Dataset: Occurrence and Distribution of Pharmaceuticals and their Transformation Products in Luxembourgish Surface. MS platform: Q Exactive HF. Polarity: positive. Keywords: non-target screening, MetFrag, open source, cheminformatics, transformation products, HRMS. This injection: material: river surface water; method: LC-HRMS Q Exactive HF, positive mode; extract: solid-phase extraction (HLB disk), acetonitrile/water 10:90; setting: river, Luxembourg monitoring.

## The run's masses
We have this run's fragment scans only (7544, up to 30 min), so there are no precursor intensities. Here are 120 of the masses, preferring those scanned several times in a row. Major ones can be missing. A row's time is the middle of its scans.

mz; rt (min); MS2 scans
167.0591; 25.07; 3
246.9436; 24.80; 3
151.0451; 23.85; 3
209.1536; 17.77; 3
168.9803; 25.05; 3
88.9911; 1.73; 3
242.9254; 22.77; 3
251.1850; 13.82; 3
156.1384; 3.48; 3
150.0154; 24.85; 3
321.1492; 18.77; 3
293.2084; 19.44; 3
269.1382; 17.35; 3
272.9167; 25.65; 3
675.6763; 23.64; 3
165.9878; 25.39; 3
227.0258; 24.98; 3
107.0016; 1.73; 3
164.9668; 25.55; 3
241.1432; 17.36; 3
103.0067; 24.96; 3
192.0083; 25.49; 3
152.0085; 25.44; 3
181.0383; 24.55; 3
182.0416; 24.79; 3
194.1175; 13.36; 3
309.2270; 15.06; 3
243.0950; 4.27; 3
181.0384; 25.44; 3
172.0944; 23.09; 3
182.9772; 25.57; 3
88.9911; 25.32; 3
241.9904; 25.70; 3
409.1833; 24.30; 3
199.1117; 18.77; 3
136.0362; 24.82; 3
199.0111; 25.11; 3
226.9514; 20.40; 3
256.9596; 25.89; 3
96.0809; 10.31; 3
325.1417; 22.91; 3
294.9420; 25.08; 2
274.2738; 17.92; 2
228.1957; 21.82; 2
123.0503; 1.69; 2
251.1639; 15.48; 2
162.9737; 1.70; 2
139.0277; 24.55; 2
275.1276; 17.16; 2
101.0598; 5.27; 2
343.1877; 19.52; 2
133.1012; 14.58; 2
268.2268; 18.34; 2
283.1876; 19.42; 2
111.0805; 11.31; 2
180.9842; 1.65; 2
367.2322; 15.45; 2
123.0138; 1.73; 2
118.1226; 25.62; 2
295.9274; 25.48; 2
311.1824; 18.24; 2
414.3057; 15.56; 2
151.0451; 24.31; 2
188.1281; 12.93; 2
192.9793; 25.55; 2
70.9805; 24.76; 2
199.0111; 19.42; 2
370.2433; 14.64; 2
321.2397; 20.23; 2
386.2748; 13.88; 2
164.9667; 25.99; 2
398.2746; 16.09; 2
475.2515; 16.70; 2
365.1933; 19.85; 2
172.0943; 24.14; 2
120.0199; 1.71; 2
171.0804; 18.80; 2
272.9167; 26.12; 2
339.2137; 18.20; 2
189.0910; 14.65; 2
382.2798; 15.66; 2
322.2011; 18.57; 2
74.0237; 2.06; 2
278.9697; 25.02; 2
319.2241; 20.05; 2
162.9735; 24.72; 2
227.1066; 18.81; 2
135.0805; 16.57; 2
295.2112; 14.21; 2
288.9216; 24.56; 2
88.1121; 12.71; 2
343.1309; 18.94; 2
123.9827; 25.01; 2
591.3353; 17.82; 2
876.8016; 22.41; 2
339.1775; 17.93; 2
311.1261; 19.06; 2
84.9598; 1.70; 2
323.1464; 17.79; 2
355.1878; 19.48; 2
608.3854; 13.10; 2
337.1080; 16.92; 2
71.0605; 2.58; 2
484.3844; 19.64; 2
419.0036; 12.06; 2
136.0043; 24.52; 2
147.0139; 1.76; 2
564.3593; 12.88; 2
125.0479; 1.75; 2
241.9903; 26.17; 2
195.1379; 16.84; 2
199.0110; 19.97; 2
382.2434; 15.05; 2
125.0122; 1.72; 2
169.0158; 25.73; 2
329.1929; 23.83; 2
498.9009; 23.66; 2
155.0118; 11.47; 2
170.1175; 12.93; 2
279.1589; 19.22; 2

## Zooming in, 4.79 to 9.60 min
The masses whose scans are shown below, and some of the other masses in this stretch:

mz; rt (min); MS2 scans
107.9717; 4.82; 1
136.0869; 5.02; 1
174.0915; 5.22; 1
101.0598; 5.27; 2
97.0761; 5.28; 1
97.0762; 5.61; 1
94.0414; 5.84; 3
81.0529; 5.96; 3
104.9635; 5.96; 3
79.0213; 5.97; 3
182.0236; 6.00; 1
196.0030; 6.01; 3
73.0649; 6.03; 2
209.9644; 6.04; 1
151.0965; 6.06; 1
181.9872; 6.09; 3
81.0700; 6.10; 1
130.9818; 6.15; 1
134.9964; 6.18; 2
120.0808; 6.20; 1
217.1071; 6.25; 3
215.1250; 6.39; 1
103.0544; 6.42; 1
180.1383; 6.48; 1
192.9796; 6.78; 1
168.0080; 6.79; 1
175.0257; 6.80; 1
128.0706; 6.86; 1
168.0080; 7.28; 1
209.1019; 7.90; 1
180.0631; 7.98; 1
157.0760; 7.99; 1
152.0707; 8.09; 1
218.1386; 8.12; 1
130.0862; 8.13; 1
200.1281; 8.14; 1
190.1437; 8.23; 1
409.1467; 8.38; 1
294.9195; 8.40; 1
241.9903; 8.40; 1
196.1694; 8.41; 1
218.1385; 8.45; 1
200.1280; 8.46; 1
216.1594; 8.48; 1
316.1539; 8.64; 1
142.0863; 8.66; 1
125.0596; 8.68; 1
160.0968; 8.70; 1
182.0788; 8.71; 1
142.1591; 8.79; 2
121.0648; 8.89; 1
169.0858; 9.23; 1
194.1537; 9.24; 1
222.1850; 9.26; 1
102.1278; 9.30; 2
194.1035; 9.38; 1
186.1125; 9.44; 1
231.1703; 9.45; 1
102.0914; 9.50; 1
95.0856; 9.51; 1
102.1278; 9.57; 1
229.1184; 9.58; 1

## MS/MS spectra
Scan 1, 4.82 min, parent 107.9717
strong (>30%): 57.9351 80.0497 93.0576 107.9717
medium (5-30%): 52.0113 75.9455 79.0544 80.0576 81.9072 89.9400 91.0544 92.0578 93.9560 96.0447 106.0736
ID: Reads as nickel adduct ion (NiCH6O2+).

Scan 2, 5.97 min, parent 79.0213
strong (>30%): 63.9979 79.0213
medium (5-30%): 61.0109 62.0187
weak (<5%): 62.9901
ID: Best structure, with high confidence: Dimethyl sulfoxide, C[S+](C)[O-] (C2H6OS, [M+H]+).
Ranked candidates for C2H6OS [M+H]+:
- Dimethyl sulfoxide, C[S+](C)[O-] (0.90)
- other (0.10)
Peak assignments:
- 61.0109 C2H5S+ (loss of H2O)
- 79.0213 C2H7OS+ (precursor)

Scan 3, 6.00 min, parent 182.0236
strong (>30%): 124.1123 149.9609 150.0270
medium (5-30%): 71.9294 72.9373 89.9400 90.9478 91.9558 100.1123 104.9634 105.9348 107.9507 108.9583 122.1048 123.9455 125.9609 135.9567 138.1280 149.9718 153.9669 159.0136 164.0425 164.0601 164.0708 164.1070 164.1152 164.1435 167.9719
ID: Reads as iron adduct ion (FeC4H14O4+). A better scan would help confirm this.

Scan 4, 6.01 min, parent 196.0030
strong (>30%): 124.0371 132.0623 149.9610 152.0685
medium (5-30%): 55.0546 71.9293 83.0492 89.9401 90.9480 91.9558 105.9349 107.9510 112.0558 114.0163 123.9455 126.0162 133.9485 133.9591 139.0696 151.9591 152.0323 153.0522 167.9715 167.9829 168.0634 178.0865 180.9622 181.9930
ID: Reads as iron adduct ion (FeC4H12O5+). A better scan would help confirm this.

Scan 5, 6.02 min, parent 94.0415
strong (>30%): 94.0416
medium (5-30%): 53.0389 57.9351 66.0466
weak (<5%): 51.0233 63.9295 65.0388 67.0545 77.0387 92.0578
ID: Losses from the precursor: CO to 66.0466. Low-mass fragments fit 77.0387 C6H5+, 65.0388 C5H5+, 53.0389 C4H5+, 51.0233 C4H3+.

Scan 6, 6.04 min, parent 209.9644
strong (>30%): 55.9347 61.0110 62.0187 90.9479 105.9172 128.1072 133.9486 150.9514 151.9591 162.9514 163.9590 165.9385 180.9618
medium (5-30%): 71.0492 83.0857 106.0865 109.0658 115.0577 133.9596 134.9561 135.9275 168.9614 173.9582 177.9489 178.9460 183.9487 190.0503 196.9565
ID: Reads as inorganic or metal-containing ion.

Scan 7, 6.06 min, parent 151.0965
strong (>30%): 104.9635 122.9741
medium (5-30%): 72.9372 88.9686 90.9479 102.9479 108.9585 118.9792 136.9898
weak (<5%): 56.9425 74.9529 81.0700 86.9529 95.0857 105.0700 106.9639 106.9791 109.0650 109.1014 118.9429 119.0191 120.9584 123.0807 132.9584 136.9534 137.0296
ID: Likely formula C6H14O4 ([M+H]+, ion C6H15O4+). Much of the strong signal is not assigned to this ion.

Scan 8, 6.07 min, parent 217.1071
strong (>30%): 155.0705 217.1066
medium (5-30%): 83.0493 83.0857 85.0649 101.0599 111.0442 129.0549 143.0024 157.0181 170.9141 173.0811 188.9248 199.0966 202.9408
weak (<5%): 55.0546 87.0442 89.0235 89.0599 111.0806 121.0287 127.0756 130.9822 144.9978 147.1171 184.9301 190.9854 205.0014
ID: Likely formula C10H16O5 ([M+H]+, ion C10H17O5+).
Ranked candidates:
- Lactone G (AA-DEG), O=C1CCCCC(=O)OCCOCCO1 as [M+H]+ (0.21)
- bis(2-hydroxyethyl) hexanedioate, O=C(CCCCC(=O)OCCO)OCCO as [M+H-H2O]+ (0.06)
- other (0.73)
Peak assignments:
- 83.0493 C5H7O+
- 83.0857 C6H11+
- 85.0649 C5H9O+
- 89.0235 C3H5O3+
- 89.0599 C4H9O2+
- 101.0599 C5H9O2+
- 111.0442 C6H7O2+
- 127.0756 C7H11O2+ (loss of C3H6O3)
- 129.0549 C6H9O3+ (loss of C4H8O2)
- 155.0705 C8H11O3+ (loss of C2H6O2)
- 173.0811 C8H13O4+ (loss of C2H4O)
- 199.0966 C10H15O4+ (loss of H2O)
- 217.1066 C10H17O5+ (precursor)

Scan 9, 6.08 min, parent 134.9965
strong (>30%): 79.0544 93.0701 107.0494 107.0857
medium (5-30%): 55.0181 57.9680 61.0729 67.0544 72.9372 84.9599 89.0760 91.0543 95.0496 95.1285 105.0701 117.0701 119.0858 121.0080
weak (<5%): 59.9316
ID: Low-mass fragments fit 55.0181 C3H3O+.

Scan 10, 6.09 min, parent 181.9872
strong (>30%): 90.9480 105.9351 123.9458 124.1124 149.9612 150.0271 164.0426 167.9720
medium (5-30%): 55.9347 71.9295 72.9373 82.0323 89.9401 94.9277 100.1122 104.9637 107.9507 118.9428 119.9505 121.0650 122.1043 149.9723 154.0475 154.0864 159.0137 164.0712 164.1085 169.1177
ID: Reads as inorganic or metal-containing ion.

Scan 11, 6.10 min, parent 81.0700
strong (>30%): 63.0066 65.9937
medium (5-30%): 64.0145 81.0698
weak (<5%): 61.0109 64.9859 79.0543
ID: Best ion formula, uncertain: C6H9+. Possibly formed in the source.

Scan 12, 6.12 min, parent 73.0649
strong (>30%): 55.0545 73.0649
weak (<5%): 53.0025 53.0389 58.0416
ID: Likely formula C4H8O ([M+H]+, ion C4H9O+). Class: Organooxygen compounds.
Ranked candidates for C4H8O [M+H]+:
- Butanone, CCC(C)=O (0.47)
- 2-methylpropanal, CC(C)C=O (0.11)
- other (0.42)
Peak assignments:
- 55.0545 C4H7+ (loss of H2O)
- 73.0649 C4H9O+ (precursor)

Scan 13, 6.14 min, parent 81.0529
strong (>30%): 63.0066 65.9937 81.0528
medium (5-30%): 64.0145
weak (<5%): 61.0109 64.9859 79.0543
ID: Best ion formula, uncertain: C5H6N+. What was isolated is the M+1 isotope of that ion.

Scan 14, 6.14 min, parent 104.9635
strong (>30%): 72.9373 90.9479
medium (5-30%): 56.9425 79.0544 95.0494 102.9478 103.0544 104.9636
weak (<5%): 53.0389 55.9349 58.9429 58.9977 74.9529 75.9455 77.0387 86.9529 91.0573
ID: Reads as iron adduct ion (FeCH5O2+).

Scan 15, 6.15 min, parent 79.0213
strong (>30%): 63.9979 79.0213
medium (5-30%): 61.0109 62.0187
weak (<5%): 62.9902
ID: Best structure, with high confidence: Dimethyl sulfoxide, C[S+](C)[O-] (C2H6OS, [M+H]+).
Ranked candidates for C2H6OS [M+H]+:
- Dimethyl sulfoxide, C[S+](C)[O-] (0.90)
- other (0.10)
Peak assignments:
- 61.0109 C2H5S+ (loss of H2O)
- 79.0213 C2H7OS+ (precursor)

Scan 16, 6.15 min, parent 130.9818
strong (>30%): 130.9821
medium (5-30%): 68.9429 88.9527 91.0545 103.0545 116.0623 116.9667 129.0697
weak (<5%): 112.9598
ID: No annotation.

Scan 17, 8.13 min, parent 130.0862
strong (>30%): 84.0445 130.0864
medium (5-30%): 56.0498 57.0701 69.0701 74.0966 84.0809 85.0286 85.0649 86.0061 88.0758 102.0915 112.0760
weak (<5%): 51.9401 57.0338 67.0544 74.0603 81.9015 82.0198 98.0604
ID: The ion is C6H12NO2+. A better scan would help confirm this.
Peak assignments:
- 56.0498 C3H6N+ (loss of C3H6O2)
- 57.0338 C3H5O+ (loss of C3H7NO)
- 57.0701 C4H9+ (loss of C2H3NO2)
- 67.0544 C5H7+ (loss of CH5NO2)
- 69.0701 C5H9+ (loss of CH3NO2)
- 74.0603 C3H8NO+ (loss of C3H4O)
- 74.0966 C4H12N+ (loss of C2O2)
- 84.0445 C4H6NO+ (loss of C2H6O)
- 84.0809 C5H10N+ (loss of CH2O2)
- 85.0286 C4H5O2+ (loss of C2H7N)
- 85.0649 C5H9O+ (loss of CH3NO)
- 88.0758 C4H10NO+ (loss of C2H2O)
- 98.0604 C5H8NO+ (loss of CH4O)
- 102.0915 C5H12NO+ (loss of CO)
- 112.0760 C6H10NO+ (loss of H2O)
- 130.0864 C6H12NO2+ (precursor)

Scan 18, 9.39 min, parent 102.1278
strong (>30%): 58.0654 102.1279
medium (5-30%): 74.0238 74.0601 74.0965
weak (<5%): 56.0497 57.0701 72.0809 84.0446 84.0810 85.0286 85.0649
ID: Likely formula C6H15N ([M+H]+, ion C6H16N+).
Ranked candidates for C6H15N [M+H]+:
- Triethylamine, CCN(CC)CC (0.56)
- hexylamine, CCCCCCN (0.04)
- other (0.40)
Peak assignments:
- 57.0701 C4H9+ (loss of C2H7N)
- 58.0654 C3H8N+ (loss of C3H8)
- 72.0809 C4H10N+ (loss of C2H6)
- 74.0965 C4H12N+ (loss of C2H4)
- 102.1279 C6H16N+ (precursor)

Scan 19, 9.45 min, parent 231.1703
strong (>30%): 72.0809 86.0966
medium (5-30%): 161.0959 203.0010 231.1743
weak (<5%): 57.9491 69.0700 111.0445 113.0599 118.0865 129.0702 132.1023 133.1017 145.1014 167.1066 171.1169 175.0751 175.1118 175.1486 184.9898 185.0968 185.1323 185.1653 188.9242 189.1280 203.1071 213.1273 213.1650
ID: Tentatively H-Ile-Val-OH, CCC(C)C(N)C(=O)NC(C(=O)O)C(C)C or a related isomer (C11H22N2O3, [M+H]+).
Ranked candidates for C11H22N2O3 [M+H]+:
- H-Ile-Val-OH, CCC(C)C(N)C(=O)NC(C(=O)O)C(C)C (0.50)
- Leucylvaline, CC(C)CC(N)C(=O)NC(C(=O)O)C(C)C (0.06)
- other (0.44)
Peak assignments:
- 72.0809 C4H10N+
- 86.0966 C5H12N+

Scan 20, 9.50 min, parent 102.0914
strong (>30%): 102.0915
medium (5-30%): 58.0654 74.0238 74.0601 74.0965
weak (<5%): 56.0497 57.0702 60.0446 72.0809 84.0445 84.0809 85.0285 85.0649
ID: The ion is C5H12NO+.
Peak assignments:
- 56.0497 C3H6N+ (loss of C2H6O)
- 57.0702 C4H9+ (loss of CH3NO)
- 58.0654 C3H8N+ (loss of C2H4O)
- 72.0809 C4H10N+ (loss of CH2O)
- 74.0601 C3H8NO+ (loss of C2H4)
- 74.0965 C4H12N+ (loss of CO)
- 84.0809 C5H10N+ (loss of H2O)
- 102.0915 C5H12NO+ (precursor)

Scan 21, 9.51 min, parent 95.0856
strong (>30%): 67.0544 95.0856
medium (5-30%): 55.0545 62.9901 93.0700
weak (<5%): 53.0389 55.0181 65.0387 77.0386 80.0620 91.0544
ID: The ion is C7H11+.
Peak assignments:
- 53.0389 C4H5+ (loss of C3H6)
- 55.0545 C4H7+ (loss of C3H4)
- 65.0387 C5H5+ (loss of C2H6)
- 67.0544 C5H7+ (loss of C2H4)
- 95.0856 C7H11+ (precursor)

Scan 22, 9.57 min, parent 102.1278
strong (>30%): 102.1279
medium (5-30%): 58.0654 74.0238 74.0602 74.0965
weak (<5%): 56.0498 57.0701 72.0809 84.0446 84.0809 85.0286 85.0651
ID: Likely formula C6H15N ([M+H]+, ion C6H16N+). Class: Organonitrogen compounds.
Ranked candidates for C6H15N [M+H]+:
- Triethylamine, CCN(CC)CC (0.56)
- hexylamine, CCCCCCN (0.04)
- other (0.40)
Peak assignments:
- 57.0701 C4H9+ (loss of C2H7N)
- 58.0654 C3H8N+ (loss of C3H8)
- 72.0809 C4H10N+ (loss of C2H6)
- 74.0965 C4H12N+ (loss of C2H4)
- 102.1279 C6H16N+ (precursor)

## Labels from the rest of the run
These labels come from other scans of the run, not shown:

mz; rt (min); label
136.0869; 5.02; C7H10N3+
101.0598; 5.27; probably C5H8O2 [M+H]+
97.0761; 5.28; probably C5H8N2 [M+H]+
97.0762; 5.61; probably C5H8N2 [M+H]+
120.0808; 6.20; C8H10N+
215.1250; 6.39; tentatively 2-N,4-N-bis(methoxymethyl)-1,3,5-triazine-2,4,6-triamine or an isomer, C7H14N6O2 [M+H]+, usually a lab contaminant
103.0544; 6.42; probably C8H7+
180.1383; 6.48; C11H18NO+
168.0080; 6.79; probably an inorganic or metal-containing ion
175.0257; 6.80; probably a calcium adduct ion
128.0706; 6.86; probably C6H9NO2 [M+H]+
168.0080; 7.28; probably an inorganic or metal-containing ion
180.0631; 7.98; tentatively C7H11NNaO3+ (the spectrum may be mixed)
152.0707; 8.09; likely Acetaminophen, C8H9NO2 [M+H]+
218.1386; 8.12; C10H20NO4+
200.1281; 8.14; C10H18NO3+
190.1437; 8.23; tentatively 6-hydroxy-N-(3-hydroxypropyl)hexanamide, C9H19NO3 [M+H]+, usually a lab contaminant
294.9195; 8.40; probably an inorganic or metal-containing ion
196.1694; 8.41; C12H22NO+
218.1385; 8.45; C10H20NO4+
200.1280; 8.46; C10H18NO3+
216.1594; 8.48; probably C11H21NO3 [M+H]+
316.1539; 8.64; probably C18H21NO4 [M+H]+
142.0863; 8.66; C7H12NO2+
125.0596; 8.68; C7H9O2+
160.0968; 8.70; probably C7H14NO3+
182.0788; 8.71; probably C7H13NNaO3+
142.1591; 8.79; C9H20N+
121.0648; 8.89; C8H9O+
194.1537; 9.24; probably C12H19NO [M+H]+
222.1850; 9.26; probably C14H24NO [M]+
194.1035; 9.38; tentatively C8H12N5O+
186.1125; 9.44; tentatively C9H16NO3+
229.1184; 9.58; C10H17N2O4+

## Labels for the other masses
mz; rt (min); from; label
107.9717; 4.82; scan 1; probably a nickel adduct ion
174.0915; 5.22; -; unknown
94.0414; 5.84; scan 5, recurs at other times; unknown (perhaps background, or a peak's tail)
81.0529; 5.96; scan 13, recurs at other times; perhaps an isotope peak of C5H6N+ (perhaps background, or a peak's tail)
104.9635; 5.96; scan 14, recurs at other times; probably an iron adduct ion (perhaps background, or a peak's tail)
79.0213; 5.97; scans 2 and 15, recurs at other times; Dimethyl sulfoxide, C2H6OS [M+H]+, usually a lab contaminant (perhaps background, or a peak's tail)
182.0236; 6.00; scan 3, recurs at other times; probably an iron adduct ion (perhaps background, or a peak's tail)
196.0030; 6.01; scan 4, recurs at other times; probably an iron adduct ion (perhaps background, or a peak's tail)
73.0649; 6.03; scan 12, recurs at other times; probably C4H8O [M+H]+ (perhaps background, or a peak's tail)
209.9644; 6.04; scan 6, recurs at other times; probably an inorganic or metal-containing ion (perhaps background, or a peak's tail)
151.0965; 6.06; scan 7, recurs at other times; probably C6H14O4 [M+H]+ (the spectrum may be mixed) (perhaps background, or a peak's tail)
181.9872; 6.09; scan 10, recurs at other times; probably an inorganic or metal-containing ion (perhaps background, or a peak's tail)
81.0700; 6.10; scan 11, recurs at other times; tentatively C6H9+ (perhaps background, or a peak's tail)
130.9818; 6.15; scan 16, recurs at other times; unknown (perhaps background, or a peak's tail)
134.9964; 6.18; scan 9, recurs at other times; unknown (perhaps background, or a peak's tail)
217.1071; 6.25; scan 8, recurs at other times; probably C10H16O5 [M+H]+ (perhaps background, or a peak's tail)
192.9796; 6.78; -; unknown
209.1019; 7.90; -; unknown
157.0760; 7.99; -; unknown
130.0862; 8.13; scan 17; probably C6H12NO2+
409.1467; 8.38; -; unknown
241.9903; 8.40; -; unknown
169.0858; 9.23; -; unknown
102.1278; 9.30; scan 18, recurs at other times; probably C6H15N [M+H]+ (perhaps background, or a peak's tail)
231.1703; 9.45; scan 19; tentatively H-Ile-Val-OH or an isomer, C11H22N2O3 [M+H]+
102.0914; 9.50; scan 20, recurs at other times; C5H12NO+ (perhaps background, or a peak's tail)
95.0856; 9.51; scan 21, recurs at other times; C7H11+ (perhaps background, or a peak's tail)
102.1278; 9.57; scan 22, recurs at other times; probably C6H15N [M+H]+ (perhaps background, or a peak's tail)